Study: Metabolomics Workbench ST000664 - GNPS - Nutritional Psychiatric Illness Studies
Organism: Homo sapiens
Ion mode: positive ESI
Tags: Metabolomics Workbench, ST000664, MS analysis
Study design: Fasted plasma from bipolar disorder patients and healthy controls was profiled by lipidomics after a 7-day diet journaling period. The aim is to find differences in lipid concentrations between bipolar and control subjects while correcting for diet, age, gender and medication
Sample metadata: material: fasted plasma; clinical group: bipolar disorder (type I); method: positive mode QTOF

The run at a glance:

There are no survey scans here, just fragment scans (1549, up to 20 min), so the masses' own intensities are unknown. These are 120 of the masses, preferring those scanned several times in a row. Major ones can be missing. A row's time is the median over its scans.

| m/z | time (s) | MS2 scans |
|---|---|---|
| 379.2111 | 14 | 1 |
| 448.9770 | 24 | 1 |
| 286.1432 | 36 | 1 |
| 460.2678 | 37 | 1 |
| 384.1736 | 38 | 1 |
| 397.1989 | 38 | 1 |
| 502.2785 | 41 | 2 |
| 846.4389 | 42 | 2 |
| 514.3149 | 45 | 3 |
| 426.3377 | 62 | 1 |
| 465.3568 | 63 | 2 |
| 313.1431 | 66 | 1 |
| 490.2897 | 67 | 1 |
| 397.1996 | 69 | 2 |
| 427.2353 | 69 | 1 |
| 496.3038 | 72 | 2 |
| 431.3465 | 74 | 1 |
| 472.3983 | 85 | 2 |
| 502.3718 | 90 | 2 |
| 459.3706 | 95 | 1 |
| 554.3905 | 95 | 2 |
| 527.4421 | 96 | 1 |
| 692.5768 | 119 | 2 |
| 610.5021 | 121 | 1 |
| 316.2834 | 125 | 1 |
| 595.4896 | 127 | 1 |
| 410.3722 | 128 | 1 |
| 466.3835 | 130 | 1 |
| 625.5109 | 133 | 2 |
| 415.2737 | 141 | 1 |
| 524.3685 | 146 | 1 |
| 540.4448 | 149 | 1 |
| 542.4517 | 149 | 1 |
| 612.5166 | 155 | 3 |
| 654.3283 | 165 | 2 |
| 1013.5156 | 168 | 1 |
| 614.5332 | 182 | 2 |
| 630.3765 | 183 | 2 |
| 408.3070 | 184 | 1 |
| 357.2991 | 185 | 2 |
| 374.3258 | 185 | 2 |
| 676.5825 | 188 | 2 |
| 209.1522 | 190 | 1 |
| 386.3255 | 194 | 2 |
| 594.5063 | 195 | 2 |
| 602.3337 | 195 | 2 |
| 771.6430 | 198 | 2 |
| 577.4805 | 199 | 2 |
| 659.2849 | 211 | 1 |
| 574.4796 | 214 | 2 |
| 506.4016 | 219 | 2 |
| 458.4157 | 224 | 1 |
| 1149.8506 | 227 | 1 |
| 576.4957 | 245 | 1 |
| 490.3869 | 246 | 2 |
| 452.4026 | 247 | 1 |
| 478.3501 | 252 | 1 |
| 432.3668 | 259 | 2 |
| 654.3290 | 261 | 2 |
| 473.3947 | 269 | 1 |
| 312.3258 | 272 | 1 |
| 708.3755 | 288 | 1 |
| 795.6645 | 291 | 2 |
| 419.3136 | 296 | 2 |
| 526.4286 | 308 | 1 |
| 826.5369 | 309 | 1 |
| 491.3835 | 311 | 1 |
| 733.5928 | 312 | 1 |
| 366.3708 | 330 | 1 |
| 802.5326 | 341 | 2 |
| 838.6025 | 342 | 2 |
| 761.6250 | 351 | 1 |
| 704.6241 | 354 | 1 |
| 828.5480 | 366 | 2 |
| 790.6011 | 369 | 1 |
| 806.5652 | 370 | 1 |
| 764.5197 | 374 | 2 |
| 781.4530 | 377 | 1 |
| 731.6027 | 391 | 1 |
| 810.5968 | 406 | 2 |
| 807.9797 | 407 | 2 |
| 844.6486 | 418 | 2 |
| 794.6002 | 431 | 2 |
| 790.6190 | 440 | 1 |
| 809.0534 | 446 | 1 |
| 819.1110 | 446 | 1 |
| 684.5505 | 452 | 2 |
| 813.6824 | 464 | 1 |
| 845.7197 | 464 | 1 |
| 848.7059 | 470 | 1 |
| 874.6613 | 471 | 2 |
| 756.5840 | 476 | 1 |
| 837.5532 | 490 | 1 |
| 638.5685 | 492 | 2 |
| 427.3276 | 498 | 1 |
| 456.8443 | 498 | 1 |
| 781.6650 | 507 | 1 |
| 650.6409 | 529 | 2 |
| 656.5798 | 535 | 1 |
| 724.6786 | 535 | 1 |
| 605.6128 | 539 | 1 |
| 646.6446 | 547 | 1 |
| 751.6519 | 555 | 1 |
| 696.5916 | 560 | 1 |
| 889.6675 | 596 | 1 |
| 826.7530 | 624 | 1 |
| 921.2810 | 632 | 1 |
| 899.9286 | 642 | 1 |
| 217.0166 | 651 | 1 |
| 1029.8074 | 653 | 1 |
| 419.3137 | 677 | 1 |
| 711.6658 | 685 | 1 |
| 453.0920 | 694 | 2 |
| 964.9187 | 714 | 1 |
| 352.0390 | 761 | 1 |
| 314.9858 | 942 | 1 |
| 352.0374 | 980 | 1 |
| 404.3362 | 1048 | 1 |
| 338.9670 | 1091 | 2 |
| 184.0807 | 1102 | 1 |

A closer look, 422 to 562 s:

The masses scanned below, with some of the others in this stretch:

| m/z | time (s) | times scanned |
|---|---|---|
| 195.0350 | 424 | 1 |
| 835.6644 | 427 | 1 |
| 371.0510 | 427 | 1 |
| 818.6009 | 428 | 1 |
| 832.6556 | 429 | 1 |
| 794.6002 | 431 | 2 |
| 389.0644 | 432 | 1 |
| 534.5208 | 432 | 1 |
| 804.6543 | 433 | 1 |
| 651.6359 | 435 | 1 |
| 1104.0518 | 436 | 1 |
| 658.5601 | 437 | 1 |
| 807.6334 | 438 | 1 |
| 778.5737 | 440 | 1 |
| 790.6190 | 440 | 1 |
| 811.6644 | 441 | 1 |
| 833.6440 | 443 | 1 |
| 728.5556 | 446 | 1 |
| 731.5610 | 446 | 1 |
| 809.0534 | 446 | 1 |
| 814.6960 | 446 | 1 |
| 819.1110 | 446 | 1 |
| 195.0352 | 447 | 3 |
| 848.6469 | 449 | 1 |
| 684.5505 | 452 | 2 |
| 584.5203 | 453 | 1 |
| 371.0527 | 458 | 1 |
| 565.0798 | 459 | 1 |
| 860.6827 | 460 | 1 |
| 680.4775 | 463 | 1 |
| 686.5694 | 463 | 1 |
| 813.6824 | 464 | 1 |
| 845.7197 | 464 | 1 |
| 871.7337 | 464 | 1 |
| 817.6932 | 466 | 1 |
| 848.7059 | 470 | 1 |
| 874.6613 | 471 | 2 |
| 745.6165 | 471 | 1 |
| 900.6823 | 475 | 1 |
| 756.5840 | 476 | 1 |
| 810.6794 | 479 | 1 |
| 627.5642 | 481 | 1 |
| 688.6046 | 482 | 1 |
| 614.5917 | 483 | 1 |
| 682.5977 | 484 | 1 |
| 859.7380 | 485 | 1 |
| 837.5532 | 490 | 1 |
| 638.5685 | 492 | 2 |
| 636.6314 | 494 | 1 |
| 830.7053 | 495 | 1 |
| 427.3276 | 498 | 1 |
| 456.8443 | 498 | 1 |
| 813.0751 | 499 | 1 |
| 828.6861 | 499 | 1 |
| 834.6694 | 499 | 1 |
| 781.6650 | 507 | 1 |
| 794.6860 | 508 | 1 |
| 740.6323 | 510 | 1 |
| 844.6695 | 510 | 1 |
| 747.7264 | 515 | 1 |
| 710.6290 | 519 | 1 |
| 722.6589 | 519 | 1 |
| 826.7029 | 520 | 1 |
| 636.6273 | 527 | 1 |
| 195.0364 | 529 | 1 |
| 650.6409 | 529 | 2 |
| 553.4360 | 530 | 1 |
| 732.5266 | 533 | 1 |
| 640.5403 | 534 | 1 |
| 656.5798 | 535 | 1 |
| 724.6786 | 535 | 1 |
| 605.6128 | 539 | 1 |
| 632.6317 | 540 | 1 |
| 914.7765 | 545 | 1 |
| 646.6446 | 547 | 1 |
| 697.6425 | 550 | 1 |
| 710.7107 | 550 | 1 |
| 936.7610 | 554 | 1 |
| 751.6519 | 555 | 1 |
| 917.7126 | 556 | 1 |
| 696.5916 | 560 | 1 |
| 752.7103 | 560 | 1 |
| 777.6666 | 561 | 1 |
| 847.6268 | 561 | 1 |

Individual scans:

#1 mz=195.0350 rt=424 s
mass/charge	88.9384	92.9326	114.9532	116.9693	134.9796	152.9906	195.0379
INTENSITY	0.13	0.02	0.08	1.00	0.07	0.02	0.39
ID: Reads as inorganic or metal-containing ion. Confidence 0.80.

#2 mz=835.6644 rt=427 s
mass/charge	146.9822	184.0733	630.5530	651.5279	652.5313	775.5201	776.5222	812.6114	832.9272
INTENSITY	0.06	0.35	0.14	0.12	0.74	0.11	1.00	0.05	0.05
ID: Ion formula probably C49H92N2O6P+.

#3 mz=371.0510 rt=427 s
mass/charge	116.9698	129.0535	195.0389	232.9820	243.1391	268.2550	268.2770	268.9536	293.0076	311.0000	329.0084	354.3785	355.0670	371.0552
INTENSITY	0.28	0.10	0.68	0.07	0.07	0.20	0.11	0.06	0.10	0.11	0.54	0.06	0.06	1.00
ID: Reads as metal adduct ion. A better scan would help confirm this. Confidence 0.67.

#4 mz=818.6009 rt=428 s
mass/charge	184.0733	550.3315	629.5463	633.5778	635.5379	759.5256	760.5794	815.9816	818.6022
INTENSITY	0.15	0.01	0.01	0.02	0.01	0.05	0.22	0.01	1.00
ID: Probably PC O-40:7, C48H84NO7P, as [M+H]+. Confidence 0.83.
Fragment ions: 184.0733: C5H15NO4P+ | 760.5794: C46H81O6P+• | 818.6022: precursor

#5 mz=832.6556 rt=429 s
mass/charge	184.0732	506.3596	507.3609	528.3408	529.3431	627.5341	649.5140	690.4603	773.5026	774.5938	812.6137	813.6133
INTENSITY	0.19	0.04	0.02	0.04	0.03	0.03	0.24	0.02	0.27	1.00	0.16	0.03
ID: Ion formula probably C50H91NO6P+. Another ion of the same compound would help confirm this. Confidence 0.51.
Fragment ions: 184.0732: C5H15NO4P+ | 774.5938: C47H83O6P+•

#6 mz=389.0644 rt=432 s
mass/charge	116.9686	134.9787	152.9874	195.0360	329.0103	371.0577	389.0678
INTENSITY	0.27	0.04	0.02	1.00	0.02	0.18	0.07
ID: Possibly a dimer of the ion at 195.0360. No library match. Ranked ion formulas (unconfirmed): C18H12F3N4OS+ 0.60. If right, neutral C18H11F3N4OS, [M+H]+. Losses from the precursor: H2O to 371.0577.

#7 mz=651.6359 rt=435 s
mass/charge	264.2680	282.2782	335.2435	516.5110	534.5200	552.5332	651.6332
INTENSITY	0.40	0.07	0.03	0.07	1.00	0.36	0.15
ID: The ion is C41H83N2O3+.

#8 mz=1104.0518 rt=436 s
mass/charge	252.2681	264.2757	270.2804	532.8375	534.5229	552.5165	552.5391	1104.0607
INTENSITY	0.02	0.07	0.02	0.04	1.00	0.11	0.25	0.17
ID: Ion formula probably C70H139N2O6+. Much of the strong signal is not assigned to this ion.

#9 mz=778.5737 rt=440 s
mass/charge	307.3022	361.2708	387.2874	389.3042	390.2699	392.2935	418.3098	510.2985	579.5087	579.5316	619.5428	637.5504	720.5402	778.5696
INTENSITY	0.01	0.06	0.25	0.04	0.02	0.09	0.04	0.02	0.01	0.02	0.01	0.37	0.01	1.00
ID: Tentatively the lipid PE O-40:6 (C45H80NO7P, [M+H]+). Confidence 0.54.
Fragment ions: 387.2874: C25H39O3+ | 389.3042: C25H41O3+ | 510.2985: C27H45NO6P+ | 579.5316: C37H71O4+ | 778.5696: precursor

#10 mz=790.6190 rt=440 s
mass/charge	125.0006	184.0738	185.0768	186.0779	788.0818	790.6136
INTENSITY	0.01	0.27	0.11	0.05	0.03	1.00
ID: Probably PC 36:1, C44H86NO8P, as [M+H]+. What was isolated is the M+2 isotope of that ion. Confidence 0.82.

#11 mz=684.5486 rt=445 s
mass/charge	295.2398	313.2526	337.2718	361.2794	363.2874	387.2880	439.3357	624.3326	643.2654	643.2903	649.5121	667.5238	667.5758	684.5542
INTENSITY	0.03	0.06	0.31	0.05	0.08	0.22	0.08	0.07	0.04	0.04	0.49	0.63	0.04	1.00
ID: Ion formula probably C43H74NO5+. A better scan would help confirm this.

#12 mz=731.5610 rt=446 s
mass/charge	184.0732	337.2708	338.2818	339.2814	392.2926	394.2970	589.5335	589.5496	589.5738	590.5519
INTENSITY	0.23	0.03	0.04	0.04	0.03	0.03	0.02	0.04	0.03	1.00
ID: Tentatively the lipid PE-Cer 38:2;O3 (C40H79N2O7P, [M+H]+). Confidence 0.58.
Fragment ions: 184.0732: C5H15NO4P+ | 590.5519: C38H72NO3+

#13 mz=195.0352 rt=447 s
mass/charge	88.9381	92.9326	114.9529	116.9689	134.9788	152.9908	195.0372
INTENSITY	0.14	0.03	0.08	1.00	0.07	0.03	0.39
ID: Reads as inorganic or metal-containing ion. Confidence 0.80.

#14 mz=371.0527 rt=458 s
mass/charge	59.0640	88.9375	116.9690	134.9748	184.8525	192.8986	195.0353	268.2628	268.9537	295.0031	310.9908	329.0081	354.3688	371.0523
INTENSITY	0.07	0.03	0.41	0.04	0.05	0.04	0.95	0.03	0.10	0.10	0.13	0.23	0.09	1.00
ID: Reads as metal adduct ion. Confidence 0.78.

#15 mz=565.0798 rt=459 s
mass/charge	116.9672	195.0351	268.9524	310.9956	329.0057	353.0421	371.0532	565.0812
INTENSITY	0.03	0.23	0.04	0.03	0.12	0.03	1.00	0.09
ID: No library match. Ranked ion formulas (unconfirmed): C27H22N2O8PS+ 0.10.

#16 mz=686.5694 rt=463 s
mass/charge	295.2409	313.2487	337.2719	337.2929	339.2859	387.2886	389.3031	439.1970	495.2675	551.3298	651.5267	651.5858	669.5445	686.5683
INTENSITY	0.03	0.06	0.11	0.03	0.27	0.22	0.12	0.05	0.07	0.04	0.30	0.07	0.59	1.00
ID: Likely formula C43H72O5 ([M+NH4]+, ion C43H76NO5+). Confidence 0.96. Class: Glycerolipids.
Fragment ions: 295.2409: C22H31+ | 337.2719: C21H37O3+ | 387.2886: C25H39O3+ | 389.3031: C25H41O3+ | 669.5445: C43H73O5+ | 686.5683: precursor

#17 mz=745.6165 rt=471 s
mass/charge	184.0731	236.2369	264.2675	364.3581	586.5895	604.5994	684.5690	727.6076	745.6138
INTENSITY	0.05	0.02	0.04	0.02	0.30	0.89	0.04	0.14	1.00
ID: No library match. Ranked ion formulas (unconfirmed): C42H86N2O6P+ 0.64. If right, neutral C42H85N2O6P, [M+H]+. Under C42H86N2O6P+: assigned product ions: 727.6076 C42H84N2O5P+, 684.5690 C40H79NO5P+, 586.5895 C40H76NO+, 264.2675 C18H34N+, 184.0731 C5H15NO4P+. Losses from the precursor: H2O to 727.6076, C2H8NO4P to 604.5994.

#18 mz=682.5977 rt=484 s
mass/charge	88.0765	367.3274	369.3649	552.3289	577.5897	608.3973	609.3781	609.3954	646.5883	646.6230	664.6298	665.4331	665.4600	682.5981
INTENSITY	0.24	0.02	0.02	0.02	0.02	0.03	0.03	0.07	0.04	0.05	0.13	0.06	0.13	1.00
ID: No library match. No formula scored well. Losses from the precursor: HCl to 646.6230. Fragments with one fitting formula: 88.0765 C4H10NO+.

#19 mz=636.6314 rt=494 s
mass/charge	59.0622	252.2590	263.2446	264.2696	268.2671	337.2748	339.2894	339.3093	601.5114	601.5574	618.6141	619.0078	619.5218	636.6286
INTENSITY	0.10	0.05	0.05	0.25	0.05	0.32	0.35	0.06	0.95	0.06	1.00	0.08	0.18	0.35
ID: Likely formula C41H81NO3 ([M+H]+, ion C41H82NO3+). A better scan would help confirm this. Confidence 0.74.
Fragment ions: 264.2696: C18H34N+ | 337.2748: C21H37O3+ | 339.2894: C21H39O3+ | 618.6141: C41H80NO2+ | 636.6286: precursor

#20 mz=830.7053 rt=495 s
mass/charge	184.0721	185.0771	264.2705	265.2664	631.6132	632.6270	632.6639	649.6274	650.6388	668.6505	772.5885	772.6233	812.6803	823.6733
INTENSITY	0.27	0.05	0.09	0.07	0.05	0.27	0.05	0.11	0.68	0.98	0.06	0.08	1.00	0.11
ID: Likely formula C48H95NO9 ([M+H]+, ion C48H96NO9+). Confidence 0.89. Class: Sphingolipids.
Fragment ions: 264.2705: C18H34N+ | 632.6270: C46H80+• | 649.6274: C46H81O+ | 650.6388: C46H82O+• | 668.6505: C42H86NO4+

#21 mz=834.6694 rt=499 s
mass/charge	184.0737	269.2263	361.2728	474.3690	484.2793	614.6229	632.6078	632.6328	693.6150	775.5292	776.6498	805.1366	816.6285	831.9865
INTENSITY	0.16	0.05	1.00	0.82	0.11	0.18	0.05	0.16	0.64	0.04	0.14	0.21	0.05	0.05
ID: Tentatively the lipid HexCer 42:1;O2 (C48H93NO8, [M+Na]+). Another ion of the same compound would help confirm this. Confidence 0.55.

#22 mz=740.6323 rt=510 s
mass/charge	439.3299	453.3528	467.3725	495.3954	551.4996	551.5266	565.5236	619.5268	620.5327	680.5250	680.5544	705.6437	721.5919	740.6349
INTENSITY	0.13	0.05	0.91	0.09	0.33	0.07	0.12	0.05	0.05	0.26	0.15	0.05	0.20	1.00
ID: Likely formula C44H82O7 ([M+NH4]+, ion C44H86NO7+). A better scan would help confirm this. Confidence 0.77.
Structure candidates for C44H82O7 [M+NH4]+, most likely first: CCCCCCCCCCCCCCCC(=O)OCC(COC(=O)CCCCCCCCCCCCCCC)OC(=O)CC(C)C(C)C(C)C=O, p=11% | none of these, p=89%
Fragment ions: 439.3299: C25H45NO5+• | 467.3725: C28H51O5+ | 495.3954: C29H53NO5+• | 551.4996: C35H67O4+ | 565.5236: C36H69O4+ | 680.5544: C41H76O7+• | 740.6349: precursor

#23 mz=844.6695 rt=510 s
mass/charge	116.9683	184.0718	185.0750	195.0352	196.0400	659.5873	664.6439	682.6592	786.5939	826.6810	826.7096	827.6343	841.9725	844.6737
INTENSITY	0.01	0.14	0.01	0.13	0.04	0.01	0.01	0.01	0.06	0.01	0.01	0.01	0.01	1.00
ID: Ion formula probably C48H95NO8P+. A better scan would help confirm this. Confidence 0.80.
Fragment ions: 664.6439: C46H82NO+ | 844.6737: precursor

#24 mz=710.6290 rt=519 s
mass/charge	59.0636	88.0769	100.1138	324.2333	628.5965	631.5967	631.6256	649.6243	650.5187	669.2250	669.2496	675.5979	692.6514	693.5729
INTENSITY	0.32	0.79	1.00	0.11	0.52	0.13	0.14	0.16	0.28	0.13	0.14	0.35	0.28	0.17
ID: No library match. No formula scored well. Losses from the precursor: H2O + NH3 to 675.5979. Fragments with one fitting formula: 88.0769 C4H10NO+.

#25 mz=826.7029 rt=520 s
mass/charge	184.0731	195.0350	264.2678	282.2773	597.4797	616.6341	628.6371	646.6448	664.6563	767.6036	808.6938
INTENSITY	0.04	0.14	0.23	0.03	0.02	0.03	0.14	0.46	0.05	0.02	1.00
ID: The ion is C49H96NO8+.

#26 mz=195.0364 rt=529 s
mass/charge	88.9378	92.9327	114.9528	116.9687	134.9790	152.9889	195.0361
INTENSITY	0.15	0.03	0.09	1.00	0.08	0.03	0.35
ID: Reads as inorganic or metal-containing ion. Confidence 0.80.

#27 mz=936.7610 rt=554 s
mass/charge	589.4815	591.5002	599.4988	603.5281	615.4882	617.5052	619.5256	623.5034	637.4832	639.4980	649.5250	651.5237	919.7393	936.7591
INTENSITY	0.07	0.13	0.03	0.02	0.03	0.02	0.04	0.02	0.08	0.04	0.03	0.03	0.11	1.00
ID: Ion formula probably C59H102NO7+. A better scan would help confirm this. Confidence 0.78.
Fragment ions: 589.4815: C37H65O5+ | 591.5002: C37H67O5+ | 615.4882: C38H65NO5+• | 617.5052: C38H67NO5+• | 619.5256: C39H71O5+ | 623.5034: C41H67O4+ | 637.4832: C41H65O5+ | 639.4980: C41H67O5+ | 649.5250: C39H71NO6+• | 919.7393: C59H99O7+ | 936.7591: precursor

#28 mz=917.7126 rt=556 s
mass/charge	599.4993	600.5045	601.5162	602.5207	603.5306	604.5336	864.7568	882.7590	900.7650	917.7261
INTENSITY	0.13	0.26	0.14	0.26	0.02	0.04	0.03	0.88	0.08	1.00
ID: The ion is C57H98NaO7+. Another ion of the same compound would help confirm this.

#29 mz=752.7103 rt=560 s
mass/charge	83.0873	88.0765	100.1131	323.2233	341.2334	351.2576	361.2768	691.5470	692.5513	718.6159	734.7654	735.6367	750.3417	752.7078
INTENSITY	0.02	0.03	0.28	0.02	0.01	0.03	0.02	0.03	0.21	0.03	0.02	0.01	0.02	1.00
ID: Ion formula probably C47H94NO5+. A better scan would help confirm this. Confidence 0.74.
Fragment ions: 88.0765: C4H10NO+ | 100.1131: C6H14N+ | 323.2233: C19H31O4+ | 341.2334: C19H33O5+ | 752.7078: precursor

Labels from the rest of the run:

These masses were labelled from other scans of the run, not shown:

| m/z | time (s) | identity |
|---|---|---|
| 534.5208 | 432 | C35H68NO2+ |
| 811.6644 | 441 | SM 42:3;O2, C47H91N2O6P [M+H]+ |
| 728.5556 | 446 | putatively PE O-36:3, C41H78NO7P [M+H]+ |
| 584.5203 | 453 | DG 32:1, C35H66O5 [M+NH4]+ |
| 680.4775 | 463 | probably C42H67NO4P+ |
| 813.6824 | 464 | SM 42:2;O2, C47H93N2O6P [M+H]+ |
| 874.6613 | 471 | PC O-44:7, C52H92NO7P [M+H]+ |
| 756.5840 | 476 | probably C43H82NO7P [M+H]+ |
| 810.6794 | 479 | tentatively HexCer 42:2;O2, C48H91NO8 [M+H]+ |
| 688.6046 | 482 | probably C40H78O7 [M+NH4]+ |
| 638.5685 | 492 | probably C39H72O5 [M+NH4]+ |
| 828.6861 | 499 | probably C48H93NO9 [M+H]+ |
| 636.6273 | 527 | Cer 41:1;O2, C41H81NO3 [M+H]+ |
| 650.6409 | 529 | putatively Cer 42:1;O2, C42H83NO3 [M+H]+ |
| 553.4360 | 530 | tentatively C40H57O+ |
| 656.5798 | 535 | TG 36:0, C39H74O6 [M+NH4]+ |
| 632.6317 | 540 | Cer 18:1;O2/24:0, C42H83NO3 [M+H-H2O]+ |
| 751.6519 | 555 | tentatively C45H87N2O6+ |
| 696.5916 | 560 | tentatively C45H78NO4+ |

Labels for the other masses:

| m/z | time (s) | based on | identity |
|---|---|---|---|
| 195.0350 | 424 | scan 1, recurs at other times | probably an inorganic or metal-containing ion (perhaps background, or a peak's tail) |
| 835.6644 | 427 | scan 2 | tentatively C49H92N2O6P+ |
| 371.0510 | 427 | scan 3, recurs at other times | probably a metal adduct ion (perhaps background, or a peak's tail) |
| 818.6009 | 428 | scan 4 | likely PC O-40:7, C48H84NO7P [M+H]+ |
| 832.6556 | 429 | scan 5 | tentatively C50H91NO6P+ |
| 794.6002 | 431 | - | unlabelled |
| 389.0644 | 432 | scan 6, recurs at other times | unlabelled (perhaps background, or a peak's tail) |
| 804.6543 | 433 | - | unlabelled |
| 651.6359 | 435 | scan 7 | probably C41H83N2O3+ |
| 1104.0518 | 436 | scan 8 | tentatively C70H139N2O6+ (the spectrum may be mixed) |
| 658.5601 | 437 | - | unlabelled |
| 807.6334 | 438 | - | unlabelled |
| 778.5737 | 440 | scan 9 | tentatively PE O-40:6, C45H80NO7P [M+H]+ |
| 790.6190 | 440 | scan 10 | perhaps an isotope peak of C44H87NO8P+ |
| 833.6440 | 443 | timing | probably [M+Na]+ of the molecule that gives 811.6644 (SM 42:3;O2) |
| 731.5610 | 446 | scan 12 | tentatively PE-Cer 38:2;O3, C40H79N2O7P [M+H]+ |
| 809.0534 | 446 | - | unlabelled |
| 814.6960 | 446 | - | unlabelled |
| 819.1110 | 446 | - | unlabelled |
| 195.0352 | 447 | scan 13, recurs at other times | probably an inorganic or metal-containing ion (perhaps background, or a peak's tail) |
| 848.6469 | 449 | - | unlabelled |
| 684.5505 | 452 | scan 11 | tentatively C43H74NO5+ |
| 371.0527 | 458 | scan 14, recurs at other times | probably a metal adduct ion (perhaps background, or a peak's tail) |
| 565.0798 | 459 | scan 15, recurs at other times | unlabelled (perhaps background, or a peak's tail) |
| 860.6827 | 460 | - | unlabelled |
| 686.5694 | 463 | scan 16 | probably C43H72O5 [M+NH4]+ |
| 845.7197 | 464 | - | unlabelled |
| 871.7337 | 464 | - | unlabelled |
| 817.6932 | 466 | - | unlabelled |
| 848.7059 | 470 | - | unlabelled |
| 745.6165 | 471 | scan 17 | unlabelled |
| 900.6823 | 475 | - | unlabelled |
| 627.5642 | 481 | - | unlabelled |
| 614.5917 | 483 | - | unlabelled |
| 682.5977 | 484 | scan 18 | unlabelled |
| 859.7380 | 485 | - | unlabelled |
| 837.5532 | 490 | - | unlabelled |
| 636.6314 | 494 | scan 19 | probably C41H81NO3 [M+H]+ |
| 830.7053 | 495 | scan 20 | probably C48H95NO9 [M+H]+ |
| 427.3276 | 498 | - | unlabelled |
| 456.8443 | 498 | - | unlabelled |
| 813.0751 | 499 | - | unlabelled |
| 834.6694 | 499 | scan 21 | tentatively HexCer 42:1;O2, C48H93NO8 [M+Na]+ |
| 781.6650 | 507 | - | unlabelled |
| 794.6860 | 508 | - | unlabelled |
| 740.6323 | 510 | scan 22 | probably C44H82O7 [M+NH4]+ |
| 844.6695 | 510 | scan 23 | tentatively C48H95NO8P+ |
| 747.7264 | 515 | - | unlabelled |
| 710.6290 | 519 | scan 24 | unlabelled |
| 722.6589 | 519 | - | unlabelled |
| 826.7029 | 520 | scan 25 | probably C49H96NO8+ |
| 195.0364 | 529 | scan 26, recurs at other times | probably an inorganic or metal-containing ion (perhaps background, or a peak's tail) |
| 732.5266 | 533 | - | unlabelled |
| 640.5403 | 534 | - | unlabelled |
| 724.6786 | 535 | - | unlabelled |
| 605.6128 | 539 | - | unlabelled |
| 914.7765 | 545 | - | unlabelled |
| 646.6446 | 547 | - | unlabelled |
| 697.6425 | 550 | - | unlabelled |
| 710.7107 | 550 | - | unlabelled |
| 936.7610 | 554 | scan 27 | tentatively C59H102NO7+ |
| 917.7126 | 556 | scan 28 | probably C57H98NaO7+ |
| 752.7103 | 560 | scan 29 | tentatively C47H94NO5+ |
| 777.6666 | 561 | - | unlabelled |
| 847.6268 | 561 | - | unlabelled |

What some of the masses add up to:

- At 441 s, 2 masses probably come from one molecule, SM 42:3;O2 (C47H91N2O6P): 811.6644 [M+H]+ and 833.6440 [M+Na]+.